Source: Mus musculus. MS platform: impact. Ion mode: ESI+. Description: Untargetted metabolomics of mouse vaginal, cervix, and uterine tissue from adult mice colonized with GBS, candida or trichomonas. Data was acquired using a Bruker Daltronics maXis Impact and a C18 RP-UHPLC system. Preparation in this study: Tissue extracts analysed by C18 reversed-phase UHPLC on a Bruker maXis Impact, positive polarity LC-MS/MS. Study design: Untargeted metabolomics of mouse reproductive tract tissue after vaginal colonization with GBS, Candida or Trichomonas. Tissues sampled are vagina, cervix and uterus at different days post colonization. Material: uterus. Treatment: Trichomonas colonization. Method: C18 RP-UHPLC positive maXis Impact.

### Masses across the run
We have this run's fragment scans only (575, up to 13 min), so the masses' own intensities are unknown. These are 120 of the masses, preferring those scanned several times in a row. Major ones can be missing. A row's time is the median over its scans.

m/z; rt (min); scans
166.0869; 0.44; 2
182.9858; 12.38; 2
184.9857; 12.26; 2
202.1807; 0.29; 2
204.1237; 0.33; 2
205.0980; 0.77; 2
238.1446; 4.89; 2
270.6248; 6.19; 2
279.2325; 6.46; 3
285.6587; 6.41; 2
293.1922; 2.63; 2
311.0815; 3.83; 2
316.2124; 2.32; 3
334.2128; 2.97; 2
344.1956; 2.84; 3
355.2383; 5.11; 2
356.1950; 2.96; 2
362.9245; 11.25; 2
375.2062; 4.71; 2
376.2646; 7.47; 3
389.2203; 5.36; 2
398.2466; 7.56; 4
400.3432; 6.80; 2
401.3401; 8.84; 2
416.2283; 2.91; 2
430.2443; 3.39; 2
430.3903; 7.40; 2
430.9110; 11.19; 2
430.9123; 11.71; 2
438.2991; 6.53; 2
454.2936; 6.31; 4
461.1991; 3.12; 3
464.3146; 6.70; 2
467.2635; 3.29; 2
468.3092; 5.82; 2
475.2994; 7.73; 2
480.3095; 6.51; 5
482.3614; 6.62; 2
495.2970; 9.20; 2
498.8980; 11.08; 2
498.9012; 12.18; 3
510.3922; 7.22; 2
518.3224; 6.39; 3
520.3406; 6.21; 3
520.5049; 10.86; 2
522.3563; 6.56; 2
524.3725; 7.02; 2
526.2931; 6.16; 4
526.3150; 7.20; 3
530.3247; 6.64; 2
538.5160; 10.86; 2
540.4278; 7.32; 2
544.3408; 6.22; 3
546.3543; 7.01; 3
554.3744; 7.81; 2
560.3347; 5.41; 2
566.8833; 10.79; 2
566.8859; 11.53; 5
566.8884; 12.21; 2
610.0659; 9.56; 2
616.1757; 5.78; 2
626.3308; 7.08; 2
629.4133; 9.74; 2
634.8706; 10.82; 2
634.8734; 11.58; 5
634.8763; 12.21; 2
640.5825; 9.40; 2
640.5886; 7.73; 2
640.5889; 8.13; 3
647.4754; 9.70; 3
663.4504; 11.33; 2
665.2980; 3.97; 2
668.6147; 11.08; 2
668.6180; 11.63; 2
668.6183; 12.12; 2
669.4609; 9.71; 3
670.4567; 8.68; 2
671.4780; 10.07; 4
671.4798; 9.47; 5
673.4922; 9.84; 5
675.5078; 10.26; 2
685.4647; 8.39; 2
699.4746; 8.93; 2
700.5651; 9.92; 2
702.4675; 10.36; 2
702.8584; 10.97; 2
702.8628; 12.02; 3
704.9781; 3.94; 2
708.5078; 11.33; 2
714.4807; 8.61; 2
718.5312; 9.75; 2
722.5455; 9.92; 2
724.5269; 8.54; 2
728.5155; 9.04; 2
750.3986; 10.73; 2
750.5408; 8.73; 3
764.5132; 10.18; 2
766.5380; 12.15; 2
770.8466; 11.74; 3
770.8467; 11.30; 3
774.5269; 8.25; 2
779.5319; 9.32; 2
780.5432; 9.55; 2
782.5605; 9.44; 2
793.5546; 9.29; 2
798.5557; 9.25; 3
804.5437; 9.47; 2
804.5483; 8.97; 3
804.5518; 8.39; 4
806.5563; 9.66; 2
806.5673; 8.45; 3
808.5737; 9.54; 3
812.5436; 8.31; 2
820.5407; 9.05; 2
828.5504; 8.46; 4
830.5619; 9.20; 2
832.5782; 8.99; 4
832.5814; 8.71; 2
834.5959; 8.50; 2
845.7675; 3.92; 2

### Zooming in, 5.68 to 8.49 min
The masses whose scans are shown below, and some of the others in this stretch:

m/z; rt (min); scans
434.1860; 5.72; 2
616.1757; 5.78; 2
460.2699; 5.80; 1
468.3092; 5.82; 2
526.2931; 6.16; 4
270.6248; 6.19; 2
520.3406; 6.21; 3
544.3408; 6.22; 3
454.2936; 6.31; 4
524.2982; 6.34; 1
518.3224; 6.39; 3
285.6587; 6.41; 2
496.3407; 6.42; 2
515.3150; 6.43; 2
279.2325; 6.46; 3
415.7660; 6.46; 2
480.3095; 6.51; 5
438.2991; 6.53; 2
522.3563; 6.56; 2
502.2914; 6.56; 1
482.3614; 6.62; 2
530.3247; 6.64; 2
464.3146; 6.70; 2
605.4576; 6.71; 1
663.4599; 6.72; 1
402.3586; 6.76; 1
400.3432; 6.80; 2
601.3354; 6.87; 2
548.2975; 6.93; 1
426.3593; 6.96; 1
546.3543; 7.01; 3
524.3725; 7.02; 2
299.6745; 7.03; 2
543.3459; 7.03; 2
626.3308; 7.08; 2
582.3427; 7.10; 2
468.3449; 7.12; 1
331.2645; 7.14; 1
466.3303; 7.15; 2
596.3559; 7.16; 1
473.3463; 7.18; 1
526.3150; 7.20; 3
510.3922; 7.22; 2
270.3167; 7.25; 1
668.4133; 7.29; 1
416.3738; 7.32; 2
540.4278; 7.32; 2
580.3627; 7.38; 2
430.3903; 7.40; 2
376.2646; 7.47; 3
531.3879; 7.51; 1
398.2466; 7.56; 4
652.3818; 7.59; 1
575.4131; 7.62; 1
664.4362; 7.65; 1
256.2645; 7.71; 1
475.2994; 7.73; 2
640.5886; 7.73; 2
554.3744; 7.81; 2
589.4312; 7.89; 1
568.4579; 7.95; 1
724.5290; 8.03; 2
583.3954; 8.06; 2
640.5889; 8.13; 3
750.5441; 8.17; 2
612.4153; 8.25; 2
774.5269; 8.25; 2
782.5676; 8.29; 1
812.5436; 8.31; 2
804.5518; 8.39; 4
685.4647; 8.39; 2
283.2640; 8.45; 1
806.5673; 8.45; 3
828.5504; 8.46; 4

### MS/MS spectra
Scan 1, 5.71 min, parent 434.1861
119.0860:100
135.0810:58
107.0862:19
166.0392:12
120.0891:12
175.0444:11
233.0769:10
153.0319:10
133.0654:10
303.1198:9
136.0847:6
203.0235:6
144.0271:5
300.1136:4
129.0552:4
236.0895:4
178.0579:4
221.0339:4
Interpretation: Fragments with one fitting formula: 135.0810 C9H11O+, 119.0860 C9H11+, 107.0862 C8H11+. No formula scored well. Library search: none.

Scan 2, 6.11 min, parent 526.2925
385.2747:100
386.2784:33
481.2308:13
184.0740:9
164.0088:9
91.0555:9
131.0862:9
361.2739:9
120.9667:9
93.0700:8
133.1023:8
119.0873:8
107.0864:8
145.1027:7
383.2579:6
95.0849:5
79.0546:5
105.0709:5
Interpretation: The ion is C27H45NO7P+. (p = 0.99). Likely class: Glycerophospholipids.
Assigned peaks:
  385.2747 C25H37O3+
  361.2739 C23H37O3+
  145.1027 C11H13+
  133.1023 C10H13+
  131.0862 C10H11+
  107.0864 C8H11+
  105.0709 C8H9+
  93.0700 C7H9+
  91.0555 C7H7+
  79.0546 C6H7+

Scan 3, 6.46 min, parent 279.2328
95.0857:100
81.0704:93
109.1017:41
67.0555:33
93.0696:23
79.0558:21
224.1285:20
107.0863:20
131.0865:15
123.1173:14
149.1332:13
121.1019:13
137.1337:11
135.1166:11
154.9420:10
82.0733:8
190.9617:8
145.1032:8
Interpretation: Likely the lipid FA 18:3 (C18H30O2, [M+H]+). (p = 0.80).
Assigned peaks:
  149.1332 C11H17+
  137.1337 C10H17+
  135.1166 C10H15+
  131.0865 C10H11+
  123.1173 C9H15+
  121.1019 C9H13+
  109.1017 C8H13+
  107.0863 C8H11+
  95.0857 C7H11+
  93.0696 C7H9+
  81.0704 C6H9+

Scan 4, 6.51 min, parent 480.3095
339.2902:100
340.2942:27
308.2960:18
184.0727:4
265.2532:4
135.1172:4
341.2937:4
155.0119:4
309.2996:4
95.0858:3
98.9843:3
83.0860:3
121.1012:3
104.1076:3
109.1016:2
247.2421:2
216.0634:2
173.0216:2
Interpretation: [M+H]+ of LPE 18:1, C23H46NO7P (rule-based lipid annotation). The chain is known only by its carbons and double bonds.
Assigned peaks:
  339.2902 C21H39O3+
  308.2960 C20H38NO+
  265.2532 C18H33O+

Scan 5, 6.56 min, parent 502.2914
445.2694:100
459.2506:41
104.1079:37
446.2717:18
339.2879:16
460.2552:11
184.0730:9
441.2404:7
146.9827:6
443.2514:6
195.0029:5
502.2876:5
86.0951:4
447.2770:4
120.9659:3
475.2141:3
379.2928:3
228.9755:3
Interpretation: Elutes with scan 4, and together they fit one molecule, C23H46NO7P, as [M+H]+ there and [M+Na]+ here. So this ion is probably C23H46NNaO7P+.
Assigned peaks:
  502.2876 C23H46NNaO7P+ (precursor)
  459.2506 C21H41NaO7P+ (C2H5N lost)
  445.2694 C21H43NaO6P+ (C2H3NO lost)
  441.2404 C21H39NaO6P+ (C2H7NO lost)
  339.2879 C19H40NaO3+
  195.0029 C3H9NaO6P+
  146.9827 C2H5NaO4P+
  104.1079 C5H14NO+

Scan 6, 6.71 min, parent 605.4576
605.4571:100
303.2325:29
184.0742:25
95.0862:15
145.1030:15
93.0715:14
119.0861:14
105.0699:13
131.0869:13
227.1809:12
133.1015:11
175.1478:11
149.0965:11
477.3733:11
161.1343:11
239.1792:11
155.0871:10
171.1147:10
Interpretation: The ion at 303.2325 would be the monomer if this is a proton-bound dimer. Fragments with one fitting formula: 149.0965 C10H13O+, 133.1015 C10H13+, 119.0861 C9H11+, 105.0699 C8H9+, 95.0862 C7H11+. No formula scored well. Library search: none.

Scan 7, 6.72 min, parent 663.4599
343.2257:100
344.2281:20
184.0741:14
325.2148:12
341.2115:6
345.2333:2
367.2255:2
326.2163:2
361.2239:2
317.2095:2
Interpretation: [2M+Na]+ of C20H32O3; a weak lead is Grindelic acid, CC1=CCC2C(C)(C)CCCC2(C)C12CCC(C)(CC(=O)O)O2 or something close to it. Another ion of the same compound would help confirm this. (p = 0.60).
Assigned peaks:
  343.2257 C20H32NaO3+
  341.2115 C22H29O3+
  325.2148 C20H30NaO2+

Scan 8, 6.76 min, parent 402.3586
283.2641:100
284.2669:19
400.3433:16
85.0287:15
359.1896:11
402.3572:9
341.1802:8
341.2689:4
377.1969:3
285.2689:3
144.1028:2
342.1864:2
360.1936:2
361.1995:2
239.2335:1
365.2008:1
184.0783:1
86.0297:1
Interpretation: [M]+ of C23H48NO4; a weak lead is 2-hexadecanoyloxyethyl-bis(2-hydroxyethyl)-methylazanium, CCCCCCCCCCCCCCCC(=O)OCC[N+](C)(CCO)CCO or something close to it. This scan alone may not settle the call. (p = 0.64).
Assigned peaks:
  402.3572 C23H48NO4+ (precursor)
  283.2641 C18H35O2+
  85.0287 C4H5O2+

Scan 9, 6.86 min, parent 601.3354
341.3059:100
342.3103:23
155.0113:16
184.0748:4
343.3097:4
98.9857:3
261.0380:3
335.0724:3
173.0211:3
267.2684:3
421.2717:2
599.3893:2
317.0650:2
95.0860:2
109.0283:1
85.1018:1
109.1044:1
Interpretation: Likely the lipid LPI 18:0 (C27H53O12P, [M+H]+). (p = 0.78).
Assigned peaks:
  341.3059 C21H41O3+
  155.0113 C3H8O5P+

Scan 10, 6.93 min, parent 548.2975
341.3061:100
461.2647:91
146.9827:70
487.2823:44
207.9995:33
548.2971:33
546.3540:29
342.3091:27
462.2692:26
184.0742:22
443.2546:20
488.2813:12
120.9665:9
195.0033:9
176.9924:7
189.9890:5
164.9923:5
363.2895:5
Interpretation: A weak lead: LPS 18:0, C24H48NO9P, [M+Na]+. (p = 0.65).
Assigned peaks:
  548.2971 C24H48NNaO9P+ (precursor)
  487.2823 C23H45NaO7P+ (CH3NO2 lost)
  461.2647 C21H43NaO7P+ (C3H5NO2 lost)
  443.2546 C21H41NaO6P+
  341.3061 C21H41O3+
  207.9995 C3H8NNaO6P+
  195.0033 C3H9NaO6P+
  189.9890 C3H6NNaO5P+
  176.9924 C3H7NaO5P+
  164.9923 C2H7NaO5P+
  146.9827 C2H5NaO4P+

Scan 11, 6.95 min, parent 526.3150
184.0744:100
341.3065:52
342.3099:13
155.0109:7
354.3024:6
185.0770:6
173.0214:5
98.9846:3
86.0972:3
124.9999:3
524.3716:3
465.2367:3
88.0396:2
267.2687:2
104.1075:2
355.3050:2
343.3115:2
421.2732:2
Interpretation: A weak lead: LPS 18:0, C24H48NO9P, [M+H]+. (p = 0.58).
Assigned peaks:
  354.3024 C21H40NO3+
  341.3065 C21H41O3+
  173.0214 C3H10O6P+
  155.0109 C3H8O5P+

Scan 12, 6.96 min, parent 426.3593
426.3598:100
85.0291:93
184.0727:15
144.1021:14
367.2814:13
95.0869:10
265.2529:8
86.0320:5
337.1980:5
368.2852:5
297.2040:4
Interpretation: The ion is C25H48NO4+. (p = 0.97). Likely class: Fatty Acyls. This scan alone may not settle the call.
Assigned peaks:
  426.3598 C25H48NO4+ (precursor)
  265.2529 C18H33O+
  144.1021 C7H14NO2+
  95.0869 C7H11+
  85.0291 C4H5O2+

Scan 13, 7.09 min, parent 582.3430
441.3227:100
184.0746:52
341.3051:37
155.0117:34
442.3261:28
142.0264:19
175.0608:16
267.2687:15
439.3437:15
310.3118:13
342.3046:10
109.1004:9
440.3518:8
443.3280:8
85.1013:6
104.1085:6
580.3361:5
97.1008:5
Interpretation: The ion is C27H53NO10P+. (p = 0.97). Likely class: Glycerophospholipids.
Assigned peaks:
  441.3227 C25H45O6+
  439.3437 C26H47O5+
  341.3051 C21H41O3+
  310.3118 C20H40NO+
  267.2687 C18H35O+
  175.0608 C7H11O5+
  155.0117 C3H8O5P+
  142.0264 C2H9NO4P+
  97.1008 C7H13+
  85.1013 C6H13+

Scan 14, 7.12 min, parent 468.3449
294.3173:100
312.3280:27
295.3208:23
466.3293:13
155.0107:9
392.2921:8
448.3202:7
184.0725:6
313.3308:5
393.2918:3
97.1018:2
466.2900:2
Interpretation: Likely the lipid LPE O-18:0 (C23H50NO6P, [M+H]+). (p = 0.89).
Assigned peaks:
  312.3280 C20H42NO+
  294.3173 C20H40N+
  155.0107 C3H8O5P+

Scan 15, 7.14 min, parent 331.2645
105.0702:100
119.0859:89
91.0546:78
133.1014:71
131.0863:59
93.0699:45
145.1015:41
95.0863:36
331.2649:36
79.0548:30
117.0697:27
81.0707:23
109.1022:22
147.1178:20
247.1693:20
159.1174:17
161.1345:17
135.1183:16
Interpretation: C22H35O2+; most likely C22H34O2 as [M+H]+. No structure assigned. (p = 0.80). Likely class: Fatty Acyls.
Assigned peaks:
  331.2649 C22H35O2+ (precursor)
  247.1693 C16H23O2+ (C6H12 lost)
  159.1174 C12H15+
  147.1178 C11H15+
  145.1015 C11H13+
  135.1183 C10H15+
  133.1014 C10H13+
  131.0863 C10H11+
  119.0859 C9H11+
  117.0697 C9H9+
  109.1022 C8H13+
  105.0702 C8H9+
  95.0863 C7H11+
  93.0699 C7H9+
  91.0546 C7H7+
  81.0707 C6H9+
  79.0548 C6H7+

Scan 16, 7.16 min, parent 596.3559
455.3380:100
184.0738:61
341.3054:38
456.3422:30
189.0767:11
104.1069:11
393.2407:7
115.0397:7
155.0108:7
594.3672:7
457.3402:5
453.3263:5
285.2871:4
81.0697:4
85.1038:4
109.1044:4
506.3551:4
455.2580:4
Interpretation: The ion is C28H55NO10P+. (p = 0.98). Likely class: Glycerophospholipids.
Assigned peaks:
  455.3380 C26H47O6+
  393.2407 C19H38O6P+
  341.3054 C21H41O3+
  189.0767 C8H13O5+
  155.0108 C3H8O5P+
  115.0397 C5H7O3+
  104.1069 C5H14NO+
  81.0697 C6H9+

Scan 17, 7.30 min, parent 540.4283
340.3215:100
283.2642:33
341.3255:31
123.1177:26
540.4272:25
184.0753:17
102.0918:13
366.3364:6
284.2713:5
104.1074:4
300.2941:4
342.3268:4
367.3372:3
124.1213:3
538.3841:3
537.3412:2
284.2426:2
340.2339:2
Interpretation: C31H58NO6+; most likely C31H57NO6 as [M+H]+. No structure assigned. (p = 0.80). Likely class: Fatty Acyls.
Possible structures for C31H57NO6 [M+H]+ (probability):
  CCCCCCCCCCCCCCCC(=O)OCCN1C(C)(C)CC(OC(=O)CCC(=O)O)CC1(C)C (in silico): 0.23
  other: 0.77
Assigned peaks:
  540.4272 C31H58NO6+ (precursor)
  340.3215 C21H42NO2+
  283.2642 C18H35O2+
  123.1177 C9H15+
  104.1074 C5H14NO+
  102.0918 C5H12NO+

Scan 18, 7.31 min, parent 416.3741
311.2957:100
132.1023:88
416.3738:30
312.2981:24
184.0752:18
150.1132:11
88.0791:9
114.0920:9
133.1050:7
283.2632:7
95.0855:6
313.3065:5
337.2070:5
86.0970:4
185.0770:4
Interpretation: [M+H]+ of C24H49NO4; a weak lead is CCCCCCCCCCCCCCCCCC(=O)OCCN(CCO)CCO or something close to it. (p = 0.62). Likely class: Fatty Acyls.
Assigned peaks:
  416.3738 C24H50NO4+ (precursor)
  311.2957 C20H39O2+
  283.2632 C18H35O2+
  150.1132 C6H16NO3+
  132.1023 C6H14NO2+
  114.0920 C6H12NO+
  95.0855 C7H11+
  86.0970 C5H12N+

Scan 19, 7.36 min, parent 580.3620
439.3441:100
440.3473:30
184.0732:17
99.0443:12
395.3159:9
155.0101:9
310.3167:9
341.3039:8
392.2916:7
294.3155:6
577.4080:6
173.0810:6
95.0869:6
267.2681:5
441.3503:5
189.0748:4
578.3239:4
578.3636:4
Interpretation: The ion is C28H55NO9P+. This scan alone may not settle the call. (p = 0.91).
Assigned peaks:
  439.3441 C26H47O5+
  395.3159 C24H43O4+
  294.3155 C20H40N+
  173.0810 C8H13O4+
  155.0101 C3H8O5P+
  99.0443 C5H7O2+
  95.0869 C7H11+

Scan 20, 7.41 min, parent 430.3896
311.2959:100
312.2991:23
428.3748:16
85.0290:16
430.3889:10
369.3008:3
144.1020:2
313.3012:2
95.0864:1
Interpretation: Ion formula probably C25H52NO4+. (p = 0.69).
Possible structures for C25H52NO4 [M]+ (probability):
  bis(2-hydroxyethyl)-methyl-(2-octadecanoyloxyethyl)azanium, CCCCCCCCCCCCCCCCCC(=O)OCC[N+](C)(CCO)CCO: 0.21
  other: 0.79
Assigned peaks:
  430.3889 C25H52NO4+ (precursor)
  311.2959 C20H39O2+
  85.0290 C4H5O2+

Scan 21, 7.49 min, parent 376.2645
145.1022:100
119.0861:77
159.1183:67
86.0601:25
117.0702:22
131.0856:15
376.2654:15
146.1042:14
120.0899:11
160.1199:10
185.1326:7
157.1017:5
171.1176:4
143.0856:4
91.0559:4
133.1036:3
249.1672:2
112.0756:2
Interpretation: Ion formula probably C26H34NO+. (p = 0.58).
Assigned peaks:
  376.2654 C26H34NO+ (precursor)
  185.1326 C14H17+
  171.1176 C13H15+
  159.1183 C12H15+
  157.1017 C12H13+
  145.1022 C11H13+
  131.0856 C10H11+
  119.0861 C9H11+
  117.0702 C9H9+
  86.0601 C4H8NO+

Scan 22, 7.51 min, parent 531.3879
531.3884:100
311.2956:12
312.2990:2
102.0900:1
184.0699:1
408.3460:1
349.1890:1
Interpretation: C27H56NaO8+; most likely C27H56O8 as [M+Na]+. No structure assigned. (p = 0.70). Likely class: Organooxygen compounds. Another ion of the same compound would help confirm this.
Assigned peaks:
  531.3884 C27H56NaO8+ (precursor)
  311.2956 C20H39O2+

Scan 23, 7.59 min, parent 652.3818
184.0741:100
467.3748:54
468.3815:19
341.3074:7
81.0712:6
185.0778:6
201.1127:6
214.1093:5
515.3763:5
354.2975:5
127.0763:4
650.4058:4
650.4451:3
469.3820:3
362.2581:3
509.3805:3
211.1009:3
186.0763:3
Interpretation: C31H59NO11P+; most likely C31H58NO11P as [M+H]+. No structure assigned. (p = 0.84). Likely class: Glycerophospholipids.
Assigned peaks:
  468.3815 C24H55NO5P+
  467.3748 C28H51O5+
  341.3074 C21H41O3+
  201.1127 C10H17O4+
  127.0763 C7H11O2+

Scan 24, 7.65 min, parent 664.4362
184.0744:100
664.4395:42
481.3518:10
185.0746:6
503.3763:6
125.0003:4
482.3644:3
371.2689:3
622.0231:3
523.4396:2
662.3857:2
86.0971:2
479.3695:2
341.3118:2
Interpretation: The ion is best explained as C37H63NO7P+.

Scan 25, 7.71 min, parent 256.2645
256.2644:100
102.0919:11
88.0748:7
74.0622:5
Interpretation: C16H34NO+; most likely C16H33NO as [M+H]+. No structure assigned.

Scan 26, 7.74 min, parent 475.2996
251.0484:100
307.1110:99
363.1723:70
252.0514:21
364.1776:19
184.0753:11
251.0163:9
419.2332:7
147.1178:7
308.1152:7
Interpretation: C28H44O4P+; most likely C28H43O4P as [M+H]+. No structure assigned. (p = 0.90). Likely class: Organic phosphoric acids and derivatives.
Assigned peaks:
  363.1723 C20H28O4P+
  307.1110 C16H20O4P+
  251.0484 C12H12O4P+
  147.1178 C11H15+

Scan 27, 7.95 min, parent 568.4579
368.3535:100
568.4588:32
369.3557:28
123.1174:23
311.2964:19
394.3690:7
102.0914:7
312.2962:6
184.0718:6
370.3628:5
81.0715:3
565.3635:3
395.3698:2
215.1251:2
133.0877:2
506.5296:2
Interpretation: C33H62NO6+; most likely C33H61NO6 as [M+H]+. No structure assigned. (p = 0.84).
Possible structures for C33H61NO6 [M+H]+ (probability):
  CCCCCCCCCCCCCCCCCC(=O)OCCN1C(C)(C)CC(OC(=O)CCC(=O)O)CC1(C)C (in silico): 0.21
  other: 0.79
Assigned peaks:
  568.4588 C33H62NO6+ (precursor)
  394.3690 C25H48NO2+
  368.3535 C23H46NO2+
  311.2964 C20H39O2+
  123.1174 C9H15+
  102.0914 C5H12NO+

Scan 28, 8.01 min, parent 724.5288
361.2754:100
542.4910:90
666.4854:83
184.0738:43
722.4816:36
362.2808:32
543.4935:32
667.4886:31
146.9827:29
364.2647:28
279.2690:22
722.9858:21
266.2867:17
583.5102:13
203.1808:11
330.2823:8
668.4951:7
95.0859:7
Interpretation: The ion is C41H75NO7P+.

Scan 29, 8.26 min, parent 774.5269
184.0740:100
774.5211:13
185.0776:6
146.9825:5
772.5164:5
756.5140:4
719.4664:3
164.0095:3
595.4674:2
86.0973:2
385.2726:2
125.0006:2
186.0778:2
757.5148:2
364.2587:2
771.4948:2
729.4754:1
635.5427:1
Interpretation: A weak lead: PS 35:2, C41H76NO10P, [M+H]+. (p = 0.57)

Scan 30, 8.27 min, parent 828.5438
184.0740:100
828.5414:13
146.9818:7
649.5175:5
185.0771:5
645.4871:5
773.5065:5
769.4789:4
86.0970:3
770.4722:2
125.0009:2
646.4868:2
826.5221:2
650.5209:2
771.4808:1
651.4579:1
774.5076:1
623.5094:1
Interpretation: Ion formula probably C44H79NO11P+. This scan alone may not settle the call. (p = 0.61).
Possible structures for C44H78NO11P [M+H]+ (probability):
  CCCCCC=CCC1C(=CC2OC2CCCC(=O)OC(COC(=O)CCCCCCCCCCCCCCC)COP(=O)([O-])OCC[N+](C)(C)C)C(=O)CC1O: 0.25
  CCCCCCCCCCCCCCCC(=O)OCC(COP(=O)([O-])OCC[N+](C)(C)C)OC(=O)CCCC=CCC1OC1C=C1C(=O)CC(O)C1CCCCC: 0.04
  other: 0.71
Assigned peaks:
  828.5414 C44H79NO11P+ (precursor)
  649.5175 C36H74O7P+
  645.4871 C36H70O7P+

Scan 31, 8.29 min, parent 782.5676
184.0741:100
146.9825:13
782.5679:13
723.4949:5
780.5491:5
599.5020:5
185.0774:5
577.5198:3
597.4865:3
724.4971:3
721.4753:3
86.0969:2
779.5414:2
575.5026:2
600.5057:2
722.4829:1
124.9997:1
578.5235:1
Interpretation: Ion formula probably C44H81NO8P+. (p = 0.70) Likely class: Glycerophospholipids.

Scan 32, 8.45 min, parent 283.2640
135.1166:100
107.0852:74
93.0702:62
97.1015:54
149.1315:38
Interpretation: C18H35O2+; most likely C18H34O2 as [M+H]+. No structure assigned. (p = 0.91).
Assigned peaks:
  135.1166 C10H15+
  107.0852 C8H11+
  97.1015 C7H13+
  93.0702 C7H9+

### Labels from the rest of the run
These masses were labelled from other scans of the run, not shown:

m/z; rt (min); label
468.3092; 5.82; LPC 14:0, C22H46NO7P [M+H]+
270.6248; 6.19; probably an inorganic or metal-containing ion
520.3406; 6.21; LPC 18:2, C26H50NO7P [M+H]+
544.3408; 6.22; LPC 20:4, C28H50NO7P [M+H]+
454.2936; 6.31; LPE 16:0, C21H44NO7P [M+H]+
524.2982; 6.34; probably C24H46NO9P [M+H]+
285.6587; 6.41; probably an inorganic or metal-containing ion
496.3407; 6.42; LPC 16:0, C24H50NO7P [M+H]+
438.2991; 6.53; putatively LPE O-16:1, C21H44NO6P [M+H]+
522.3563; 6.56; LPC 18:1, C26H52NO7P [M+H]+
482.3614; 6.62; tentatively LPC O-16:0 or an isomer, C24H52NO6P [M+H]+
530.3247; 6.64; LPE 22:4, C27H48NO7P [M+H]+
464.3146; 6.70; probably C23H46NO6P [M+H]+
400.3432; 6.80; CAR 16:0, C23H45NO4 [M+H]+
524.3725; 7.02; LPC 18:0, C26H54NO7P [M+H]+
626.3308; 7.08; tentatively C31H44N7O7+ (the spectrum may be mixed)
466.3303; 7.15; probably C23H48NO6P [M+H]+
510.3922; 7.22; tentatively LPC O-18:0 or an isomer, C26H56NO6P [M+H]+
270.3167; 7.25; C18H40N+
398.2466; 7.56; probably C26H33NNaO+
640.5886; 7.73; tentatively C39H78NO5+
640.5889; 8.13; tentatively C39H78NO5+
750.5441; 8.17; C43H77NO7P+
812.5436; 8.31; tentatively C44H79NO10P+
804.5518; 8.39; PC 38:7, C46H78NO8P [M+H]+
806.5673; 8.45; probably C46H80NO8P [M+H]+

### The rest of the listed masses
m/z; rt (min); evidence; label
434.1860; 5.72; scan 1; unlabelled
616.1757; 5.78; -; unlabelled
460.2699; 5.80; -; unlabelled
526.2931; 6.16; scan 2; C27H45NO7P+
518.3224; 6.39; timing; probably [M+Na]+ of the molecule that gives 496.3407 (LPC 16:0)
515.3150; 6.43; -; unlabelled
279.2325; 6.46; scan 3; likely FA 18:3, C18H30O2 [M+H]+
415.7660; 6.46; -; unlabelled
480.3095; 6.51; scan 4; LPE 18:1, C23H46NO7P [M+H]+
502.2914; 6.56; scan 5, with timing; probably [M+Na]+ of the molecule that gives 480.3095 (LPE 18:1)
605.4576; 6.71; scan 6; unlabelled
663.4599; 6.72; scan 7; tentatively Grindelic acid or an isomer, C20H32O3 [2M+Na]+
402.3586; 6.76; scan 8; tentatively 2-hexadecanoyloxyethyl-bis(2-hydroxyethyl)-methylazanium or an isomer, C23H48NO4 [M]+, usually a lab contaminant
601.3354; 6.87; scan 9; likely LPI 18:0, C27H53O12P [M+H]+
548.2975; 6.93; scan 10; tentatively LPS 18:0, C24H48NO9P [M+Na]+
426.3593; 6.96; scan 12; probably C25H48NO4+
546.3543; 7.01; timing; probably [M+Na]+ of the molecule that gives 524.3725 (LPC 18:0)
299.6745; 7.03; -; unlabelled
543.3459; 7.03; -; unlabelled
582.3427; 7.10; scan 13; C27H53NO10P+
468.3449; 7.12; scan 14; likely LPE O-18:0, C23H50NO6P [M+H]+
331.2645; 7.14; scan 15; probably C22H34O2 [M+H]+
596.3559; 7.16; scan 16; C28H55NO10P+
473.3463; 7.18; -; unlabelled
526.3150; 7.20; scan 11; tentatively LPS 18:0, C24H48NO9P [M+H]+
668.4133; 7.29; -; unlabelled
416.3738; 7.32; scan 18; tentatively CCCCCCCCCCCCCCCCCC(=O)OCCN(CCO)CCO or an isomer, C24H49NO4 [M+H]+, usually a lab contaminant
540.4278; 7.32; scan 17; probably C31H57NO6 [M+H]+
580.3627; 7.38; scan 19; probably C28H55NO9P+
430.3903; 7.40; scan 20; tentatively C25H52NO4+
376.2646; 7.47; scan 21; tentatively C26H34NO+
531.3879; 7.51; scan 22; probably C27H56O8 [M+Na]+
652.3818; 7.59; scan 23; probably C31H58NO11P [M+H]+
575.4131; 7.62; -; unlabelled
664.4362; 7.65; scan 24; C37H63NO7P+
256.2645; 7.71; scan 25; probably C16H33NO [M+H]+
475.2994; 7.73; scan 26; probably C28H43O4P [M+H]+
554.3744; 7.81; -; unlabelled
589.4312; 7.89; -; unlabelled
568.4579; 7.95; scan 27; probably C33H61NO6 [M+H]+
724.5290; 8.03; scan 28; probably C41H75NO7P+
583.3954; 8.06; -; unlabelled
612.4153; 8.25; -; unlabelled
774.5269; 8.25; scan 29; tentatively PS 35:2, C41H76NO10P [M+H]+
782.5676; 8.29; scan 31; tentatively C44H81NO8P+
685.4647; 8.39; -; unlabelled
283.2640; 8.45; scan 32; probably C18H34O2 [M+H]+
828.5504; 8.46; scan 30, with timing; tentatively C44H79NO11P+, though it may just be [M+Na]+ of the molecule that gives 806.5673 (C46H80NO8P)

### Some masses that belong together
- At 6.42 min, 2 masses probably come from one molecule, LPC 16:0 (C24H50NO7P): 496.3407 [M+H]+ and 518.3224 [M+Na]+.
- At 6.51 min, 2 masses probably come from one molecule, LPE 18:1 (C23H46NO7P): 480.3095 [M+H]+ and 502.2914 [M+Na]+.
- At 7.02 min, 2 masses probably come from one molecule, LPC 18:0 (C26H54NO7P): 524.3725 [M+H]+ and 546.3543 [M+Na]+.